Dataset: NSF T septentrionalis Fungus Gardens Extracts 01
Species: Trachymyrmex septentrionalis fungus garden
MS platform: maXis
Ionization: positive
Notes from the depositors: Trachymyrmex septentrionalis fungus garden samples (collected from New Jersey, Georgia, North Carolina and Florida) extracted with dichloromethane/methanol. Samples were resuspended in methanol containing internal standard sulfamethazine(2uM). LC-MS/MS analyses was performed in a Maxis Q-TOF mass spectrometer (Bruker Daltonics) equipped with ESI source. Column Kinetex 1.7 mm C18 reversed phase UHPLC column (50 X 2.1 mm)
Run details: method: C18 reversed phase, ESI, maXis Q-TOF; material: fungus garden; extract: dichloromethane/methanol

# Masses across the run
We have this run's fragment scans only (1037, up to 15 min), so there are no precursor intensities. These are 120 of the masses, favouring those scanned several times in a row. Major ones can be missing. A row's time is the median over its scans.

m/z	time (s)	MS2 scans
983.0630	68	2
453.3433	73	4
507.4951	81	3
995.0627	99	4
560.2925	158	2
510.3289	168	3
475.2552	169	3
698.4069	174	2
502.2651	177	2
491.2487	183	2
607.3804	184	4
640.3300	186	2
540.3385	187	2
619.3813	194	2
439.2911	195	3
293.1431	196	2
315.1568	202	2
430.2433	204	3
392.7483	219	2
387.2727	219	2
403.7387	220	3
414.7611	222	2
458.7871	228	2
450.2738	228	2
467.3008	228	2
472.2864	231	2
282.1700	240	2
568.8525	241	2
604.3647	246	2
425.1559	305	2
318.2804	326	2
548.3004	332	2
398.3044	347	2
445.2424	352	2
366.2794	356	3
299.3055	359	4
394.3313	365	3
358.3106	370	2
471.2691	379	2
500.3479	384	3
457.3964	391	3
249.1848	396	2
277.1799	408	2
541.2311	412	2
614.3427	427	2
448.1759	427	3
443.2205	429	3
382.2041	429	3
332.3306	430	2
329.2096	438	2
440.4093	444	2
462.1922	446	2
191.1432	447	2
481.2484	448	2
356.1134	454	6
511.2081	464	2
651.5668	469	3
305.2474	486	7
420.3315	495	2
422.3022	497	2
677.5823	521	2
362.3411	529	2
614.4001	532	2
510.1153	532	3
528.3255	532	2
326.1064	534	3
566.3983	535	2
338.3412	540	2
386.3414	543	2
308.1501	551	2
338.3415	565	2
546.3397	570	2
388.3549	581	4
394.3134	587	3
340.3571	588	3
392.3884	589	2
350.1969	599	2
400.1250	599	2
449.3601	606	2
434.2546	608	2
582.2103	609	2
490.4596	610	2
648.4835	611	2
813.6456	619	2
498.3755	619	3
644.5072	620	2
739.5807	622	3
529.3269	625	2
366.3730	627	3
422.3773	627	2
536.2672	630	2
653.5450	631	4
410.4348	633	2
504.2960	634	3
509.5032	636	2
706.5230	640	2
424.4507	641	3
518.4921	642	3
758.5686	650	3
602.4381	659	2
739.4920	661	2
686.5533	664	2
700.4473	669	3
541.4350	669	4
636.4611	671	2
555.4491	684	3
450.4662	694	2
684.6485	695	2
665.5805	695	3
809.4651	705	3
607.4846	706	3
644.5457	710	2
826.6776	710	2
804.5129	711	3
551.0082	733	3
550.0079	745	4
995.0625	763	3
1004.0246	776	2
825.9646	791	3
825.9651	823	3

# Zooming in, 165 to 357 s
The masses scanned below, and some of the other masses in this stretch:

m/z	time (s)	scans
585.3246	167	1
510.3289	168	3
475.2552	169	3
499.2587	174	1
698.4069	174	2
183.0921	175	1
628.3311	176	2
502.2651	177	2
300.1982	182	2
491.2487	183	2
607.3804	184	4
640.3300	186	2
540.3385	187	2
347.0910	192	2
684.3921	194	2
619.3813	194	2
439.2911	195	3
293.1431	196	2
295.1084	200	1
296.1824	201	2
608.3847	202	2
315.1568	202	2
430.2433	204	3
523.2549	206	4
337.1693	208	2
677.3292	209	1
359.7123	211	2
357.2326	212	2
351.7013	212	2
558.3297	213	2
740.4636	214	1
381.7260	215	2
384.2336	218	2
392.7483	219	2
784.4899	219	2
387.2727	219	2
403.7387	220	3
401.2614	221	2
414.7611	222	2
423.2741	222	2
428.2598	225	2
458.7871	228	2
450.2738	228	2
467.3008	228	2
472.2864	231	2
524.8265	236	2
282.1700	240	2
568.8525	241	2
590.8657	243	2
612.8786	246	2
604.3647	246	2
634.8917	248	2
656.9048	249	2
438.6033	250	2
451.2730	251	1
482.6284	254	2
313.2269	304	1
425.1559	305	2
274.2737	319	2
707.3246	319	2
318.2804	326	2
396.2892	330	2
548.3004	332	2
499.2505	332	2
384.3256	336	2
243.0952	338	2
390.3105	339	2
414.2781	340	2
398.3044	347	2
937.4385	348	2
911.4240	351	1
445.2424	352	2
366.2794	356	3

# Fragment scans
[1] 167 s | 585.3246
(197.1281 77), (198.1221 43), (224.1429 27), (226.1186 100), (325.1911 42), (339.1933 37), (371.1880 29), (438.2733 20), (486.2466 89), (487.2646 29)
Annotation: Tentative composition C26H45N6O9+.

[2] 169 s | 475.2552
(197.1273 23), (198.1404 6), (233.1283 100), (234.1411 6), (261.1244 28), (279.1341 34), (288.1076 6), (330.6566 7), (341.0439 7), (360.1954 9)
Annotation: Tentative composition C24H35N4O6+.

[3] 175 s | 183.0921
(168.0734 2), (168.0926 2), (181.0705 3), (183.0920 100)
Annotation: The ion is C12H11N2+. This scan alone may not settle the call.

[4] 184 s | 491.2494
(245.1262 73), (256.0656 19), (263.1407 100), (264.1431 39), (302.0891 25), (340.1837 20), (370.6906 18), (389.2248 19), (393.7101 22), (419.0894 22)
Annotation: Tentative composition C24H35N4O7+.

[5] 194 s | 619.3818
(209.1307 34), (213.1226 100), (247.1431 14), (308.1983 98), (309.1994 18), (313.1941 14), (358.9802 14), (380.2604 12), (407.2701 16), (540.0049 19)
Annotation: Likely formula C31H50N6O7 ([M+H]+, ion C31H51N6O7+). This scan alone may not settle the call.

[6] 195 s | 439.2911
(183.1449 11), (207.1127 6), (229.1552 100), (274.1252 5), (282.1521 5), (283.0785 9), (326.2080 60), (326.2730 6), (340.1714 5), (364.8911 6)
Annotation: Likely formula C22H38N4O5 ([M+H]+, ion C22H39N4O5+).
Ranked candidates for C22H38N4O5 [M+H]+: CC(C)CC(N)C(=O)N1CCCC1C(=O)N1CCCC1C(=O)NC(CC(C)C)C(=O)O 7%; CCC(C)C(N)C(=O)N1CCCC1C(=O)N1CCCC1C(=O)NC(C(=O)O)C(C)CC (in silico) 5%; CCC(C)C(N)C(=O)N1CCCC1C(=O)N1CCCC1C(=O)NC(CC(C)C)C(=O)O (in silico) 3%; other 85%

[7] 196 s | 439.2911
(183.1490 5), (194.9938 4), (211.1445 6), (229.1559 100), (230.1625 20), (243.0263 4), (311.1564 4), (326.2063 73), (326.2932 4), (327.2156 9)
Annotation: Tentative composition C22H39N4O5+. This scan alone may not settle the call.

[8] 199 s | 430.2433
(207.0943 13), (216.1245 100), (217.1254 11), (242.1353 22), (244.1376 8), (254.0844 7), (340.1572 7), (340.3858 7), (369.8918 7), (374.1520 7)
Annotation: Tentative composition C21H36NO8+. This scan alone may not settle the call.

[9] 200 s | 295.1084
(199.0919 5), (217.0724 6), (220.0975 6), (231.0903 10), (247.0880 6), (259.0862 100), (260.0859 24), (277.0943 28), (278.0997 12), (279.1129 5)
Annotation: Neutral losses: 2 H2O to 259.0862. Ranked ion formulas (unconfirmed): C17H15N2O3+ 0.27. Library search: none.

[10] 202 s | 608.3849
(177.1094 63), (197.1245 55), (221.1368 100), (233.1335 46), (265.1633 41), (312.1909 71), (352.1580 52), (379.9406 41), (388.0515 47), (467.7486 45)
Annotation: Tentative composition C26H58NO14+. This scan alone may not settle the call. Much of the strong signal is not assigned to this ion.

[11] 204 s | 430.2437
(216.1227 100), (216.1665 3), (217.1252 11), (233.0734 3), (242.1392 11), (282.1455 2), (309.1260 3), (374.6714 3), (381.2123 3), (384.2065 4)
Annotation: Tentatively COC(=O)CCC(=O)OCCN1C(C)(C)CC(OC(=O)CCC(=O)OC)CC1(C)C (C21H35NO8, [M+H]+). Likely class: Carboxylic acids and derivatives. This scan alone may not settle the call.
Ranked candidates for C21H35NO8 [M+H]+: COC(=O)CCC(=O)OCCN1C(C)(C)CC(OC(=O)CCC(=O)OC)CC1(C)C 63%; other 37%

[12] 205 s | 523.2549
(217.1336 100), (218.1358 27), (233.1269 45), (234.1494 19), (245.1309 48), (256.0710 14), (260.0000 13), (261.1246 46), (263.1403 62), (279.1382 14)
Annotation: Tentative composition C28H35N4O6+.

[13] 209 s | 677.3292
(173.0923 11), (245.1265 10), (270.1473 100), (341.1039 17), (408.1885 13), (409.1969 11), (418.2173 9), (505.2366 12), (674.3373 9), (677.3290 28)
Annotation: [M+H]+ of C35H44N6O8; probably NC(Cc1ccc(O)cc1)C(=O)N1CCCC1C(=O)NC(Cc1ccccc1)C(=O)N1CCCC1C(=O)NCC(=O)N1CCCC1C(=O)O or a near isomer.

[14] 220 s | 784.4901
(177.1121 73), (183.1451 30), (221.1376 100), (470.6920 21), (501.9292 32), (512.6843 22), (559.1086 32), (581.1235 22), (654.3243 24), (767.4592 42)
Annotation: Tentative composition C34H74NO18+. Much of the strong signal is not assigned to this ion.

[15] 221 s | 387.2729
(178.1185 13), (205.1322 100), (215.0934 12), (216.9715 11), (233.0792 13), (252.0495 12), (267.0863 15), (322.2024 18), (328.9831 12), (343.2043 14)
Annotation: Tentative composition C20H36N4NaO2+. This scan alone may not settle the call.

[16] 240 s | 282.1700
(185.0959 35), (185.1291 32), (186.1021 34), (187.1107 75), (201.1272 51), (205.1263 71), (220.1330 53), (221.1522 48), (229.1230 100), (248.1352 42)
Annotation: Likely formula C15H23NO4 ([M+H]+, ion C15H24NO4+).

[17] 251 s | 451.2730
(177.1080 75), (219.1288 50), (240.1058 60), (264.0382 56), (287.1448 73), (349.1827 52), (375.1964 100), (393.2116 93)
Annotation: Tentatively Naluzotan, CC(=O)Nc1cccc(N2CCN(CCCCNS(=O)(=O)CC3CCCCC3)CC2)c1 (C23H38N4O3S, [M+H]+).
Ranked candidates for C23H38N4O3S [M+H]+: Naluzotan, CC(=O)Nc1cccc(N2CCN(CCCCNS(=O)(=O)CC3CCCCC3)CC2)c1 64%; other 36%

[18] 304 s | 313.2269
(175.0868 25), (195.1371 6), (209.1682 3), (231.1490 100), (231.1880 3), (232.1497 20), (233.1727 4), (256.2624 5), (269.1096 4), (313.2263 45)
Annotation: Ranked ion formulas (unconfirmed): C20H29N2O+ 0.27. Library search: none.

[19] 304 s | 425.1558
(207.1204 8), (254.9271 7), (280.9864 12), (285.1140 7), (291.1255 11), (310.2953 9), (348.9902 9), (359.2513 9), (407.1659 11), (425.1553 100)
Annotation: Tentative composition C22H26NaO7+. This scan alone may not settle the call.

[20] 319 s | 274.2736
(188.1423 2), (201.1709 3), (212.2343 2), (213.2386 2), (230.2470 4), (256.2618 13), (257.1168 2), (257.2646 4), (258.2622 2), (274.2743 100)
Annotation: The ion is C16H36NO2+. This scan alone may not settle the call.

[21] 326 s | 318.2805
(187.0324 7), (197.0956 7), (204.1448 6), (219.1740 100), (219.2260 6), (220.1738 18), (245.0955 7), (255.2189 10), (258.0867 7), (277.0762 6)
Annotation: Tentative composition C21H36NO+. This scan alone may not settle the call.

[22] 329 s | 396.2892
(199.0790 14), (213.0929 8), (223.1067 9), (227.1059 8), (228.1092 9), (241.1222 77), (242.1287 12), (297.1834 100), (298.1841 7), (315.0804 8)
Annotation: The ion is C26H38NO2+.

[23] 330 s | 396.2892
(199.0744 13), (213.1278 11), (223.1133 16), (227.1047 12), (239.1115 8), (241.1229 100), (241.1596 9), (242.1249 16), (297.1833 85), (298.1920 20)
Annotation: The ion is C26H38NO2+.

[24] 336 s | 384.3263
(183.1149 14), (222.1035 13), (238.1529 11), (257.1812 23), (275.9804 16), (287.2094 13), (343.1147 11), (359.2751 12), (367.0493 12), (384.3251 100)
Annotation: Tentative composition C26H42NO+. This scan alone may not settle the call. Much of the strong signal is not assigned to this ion.

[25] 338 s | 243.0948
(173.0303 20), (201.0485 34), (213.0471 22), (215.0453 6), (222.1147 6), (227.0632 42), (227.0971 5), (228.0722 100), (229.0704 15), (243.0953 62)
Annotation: Neutral losses: C3H6 to 201.0485. Ranked ion formulas (unconfirmed): C14H15N2S+ 0.85. Top candidate: [M+H]+ of C14H14N2S. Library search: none.

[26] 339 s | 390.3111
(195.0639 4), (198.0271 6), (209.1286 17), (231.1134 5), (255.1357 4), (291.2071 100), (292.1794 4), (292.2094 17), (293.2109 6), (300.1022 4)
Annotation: Ranked ion formulas (unconfirmed): C23H40N3O2+ 0.19. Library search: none.

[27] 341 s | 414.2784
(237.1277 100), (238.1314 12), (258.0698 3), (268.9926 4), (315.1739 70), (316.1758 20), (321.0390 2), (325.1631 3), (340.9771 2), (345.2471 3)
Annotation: Ranked ion formulas (unconfirmed): C21H40N3O3S+ 0.09. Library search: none.

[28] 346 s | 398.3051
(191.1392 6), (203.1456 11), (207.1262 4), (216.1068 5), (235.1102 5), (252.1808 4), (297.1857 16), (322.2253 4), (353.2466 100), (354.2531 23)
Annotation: Neutral losses: C2H7N to 353.2466. Tentative composition C26H40NO2+.

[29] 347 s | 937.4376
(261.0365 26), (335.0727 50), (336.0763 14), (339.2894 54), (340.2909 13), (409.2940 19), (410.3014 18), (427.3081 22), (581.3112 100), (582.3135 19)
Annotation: Tentative composition C40H74O22P+.

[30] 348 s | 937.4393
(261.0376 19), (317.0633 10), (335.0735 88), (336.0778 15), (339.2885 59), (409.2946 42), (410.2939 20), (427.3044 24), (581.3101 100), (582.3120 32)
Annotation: Tentative composition C40H74O22P+.

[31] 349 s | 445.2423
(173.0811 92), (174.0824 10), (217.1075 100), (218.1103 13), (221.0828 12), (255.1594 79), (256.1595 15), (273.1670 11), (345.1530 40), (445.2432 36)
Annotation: The ion is C22H37O9+. Another ion of the same compound would help confirm this.

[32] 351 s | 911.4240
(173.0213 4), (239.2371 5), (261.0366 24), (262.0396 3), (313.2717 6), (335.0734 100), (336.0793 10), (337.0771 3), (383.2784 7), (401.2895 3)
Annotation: Tentative composition C38H72O22P+.
Ranked candidates for C38H71O22P [M+H]+: LPIM2(17:0/0:0), CCCCCCCCCCCCCCCCC(=O)OCC(O)COP(=O)(O)OC1C(OC2OC(CO)C(O)C(O)C2O)C(O)C(O)C(O)C1OC1OC(CO)C(O)C(O)C1O 44%; other 56%

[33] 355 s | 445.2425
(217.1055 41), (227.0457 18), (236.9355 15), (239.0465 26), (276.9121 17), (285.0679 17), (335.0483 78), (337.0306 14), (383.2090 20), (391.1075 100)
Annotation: Tentative composition C22H37O9+. Another ion of the same compound would help confirm this. Much of the strong signal is not assigned to this ion.

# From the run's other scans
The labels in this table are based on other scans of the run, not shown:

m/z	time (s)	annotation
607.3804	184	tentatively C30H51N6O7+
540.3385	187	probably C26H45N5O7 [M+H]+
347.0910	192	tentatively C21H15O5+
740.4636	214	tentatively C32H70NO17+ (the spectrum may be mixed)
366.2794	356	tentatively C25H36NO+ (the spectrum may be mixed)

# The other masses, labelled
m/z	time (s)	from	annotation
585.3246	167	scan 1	tentatively C26H45N6O9+
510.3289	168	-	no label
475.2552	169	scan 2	tentatively C24H35N4O6+
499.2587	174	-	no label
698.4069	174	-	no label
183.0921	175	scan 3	probably C12H11N2+
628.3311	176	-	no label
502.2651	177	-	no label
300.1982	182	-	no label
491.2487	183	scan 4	tentatively C24H35N4O7+
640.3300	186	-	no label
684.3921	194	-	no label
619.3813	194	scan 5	probably C31H50N6O7 [M+H]+
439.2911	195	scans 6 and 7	probably C22H38N4O5 [M+H]+
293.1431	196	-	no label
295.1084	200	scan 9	no label
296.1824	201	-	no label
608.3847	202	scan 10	tentatively C26H58NO14+ (the spectrum may be mixed)
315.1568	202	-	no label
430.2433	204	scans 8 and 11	tentatively COC(=O)CCC(=O)OCCN1C(C)(C)CC(OC(=O)CCC(=O)OC)CC1(C)C, C21H35NO8 [M+H]+, usually a lab contaminant
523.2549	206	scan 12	tentatively C28H35N4O6+
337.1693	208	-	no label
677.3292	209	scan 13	likely NC(Cc1ccc(O)cc1)C(=O)N1CCCC1C(=O)NC(Cc1ccccc1)C(=O)N1CCCC1C(=O)NCC(=O)N1CCCC1C(=O)O or an isomer, C35H44N6O8 [M+H]+
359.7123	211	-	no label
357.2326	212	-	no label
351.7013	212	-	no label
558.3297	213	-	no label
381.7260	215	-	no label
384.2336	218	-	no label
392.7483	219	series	likely an ethoxylated polymer, one of a series with steps of C2H4O
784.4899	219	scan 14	tentatively C34H74NO18+ (the spectrum may be mixed)
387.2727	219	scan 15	tentatively C20H36N4NaO2+
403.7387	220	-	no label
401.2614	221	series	likely an ethoxylated polymer, one of a series with steps of C2H4O
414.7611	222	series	likely an ethoxylated polymer, one of a series with steps of C2H4O
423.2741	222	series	likely an ethoxylated polymer, one of a series with steps of C2H4O
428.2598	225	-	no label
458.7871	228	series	likely an ethoxylated polymer, one of a series with steps of C2H4O
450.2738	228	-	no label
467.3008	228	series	likely an ethoxylated polymer, one of a series with steps of C2H4O
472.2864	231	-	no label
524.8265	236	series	likely an ethoxylated polymer, one of a series with steps of C2H4O
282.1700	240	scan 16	probably C15H23NO4 [M+H]+
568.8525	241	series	likely an ethoxylated polymer, one of a series with steps of C2H4O
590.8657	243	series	likely an ethoxylated polymer, one of a series with steps of C2H4O
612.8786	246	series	likely an ethoxylated polymer, one of a series with steps of C2H4O
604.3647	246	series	likely an ethoxylated polymer, one of a series with steps of C2H4O
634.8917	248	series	likely an ethoxylated polymer, one of a series with steps of C2H4O
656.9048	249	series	likely an ethoxylated polymer, one of a series with steps of C2H4O
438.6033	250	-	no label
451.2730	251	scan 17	tentatively Naluzotan, C23H38N4O3S [M+H]+
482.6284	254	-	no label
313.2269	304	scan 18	no label
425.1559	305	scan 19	tentatively C22H26NaO7+
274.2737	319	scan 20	probably C16H36NO2+
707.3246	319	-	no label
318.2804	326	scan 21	tentatively C21H36NO+
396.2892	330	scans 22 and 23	C26H38NO2+
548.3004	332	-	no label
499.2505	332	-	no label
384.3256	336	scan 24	tentatively C26H42NO+ (the spectrum may be mixed)
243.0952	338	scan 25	no label
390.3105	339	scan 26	no label
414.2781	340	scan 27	no label
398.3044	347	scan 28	tentatively C26H40NO2+
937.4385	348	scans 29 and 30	tentatively C40H74O22P+
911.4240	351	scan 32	tentatively C38H72O22P+
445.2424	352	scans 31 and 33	probably C22H37O9+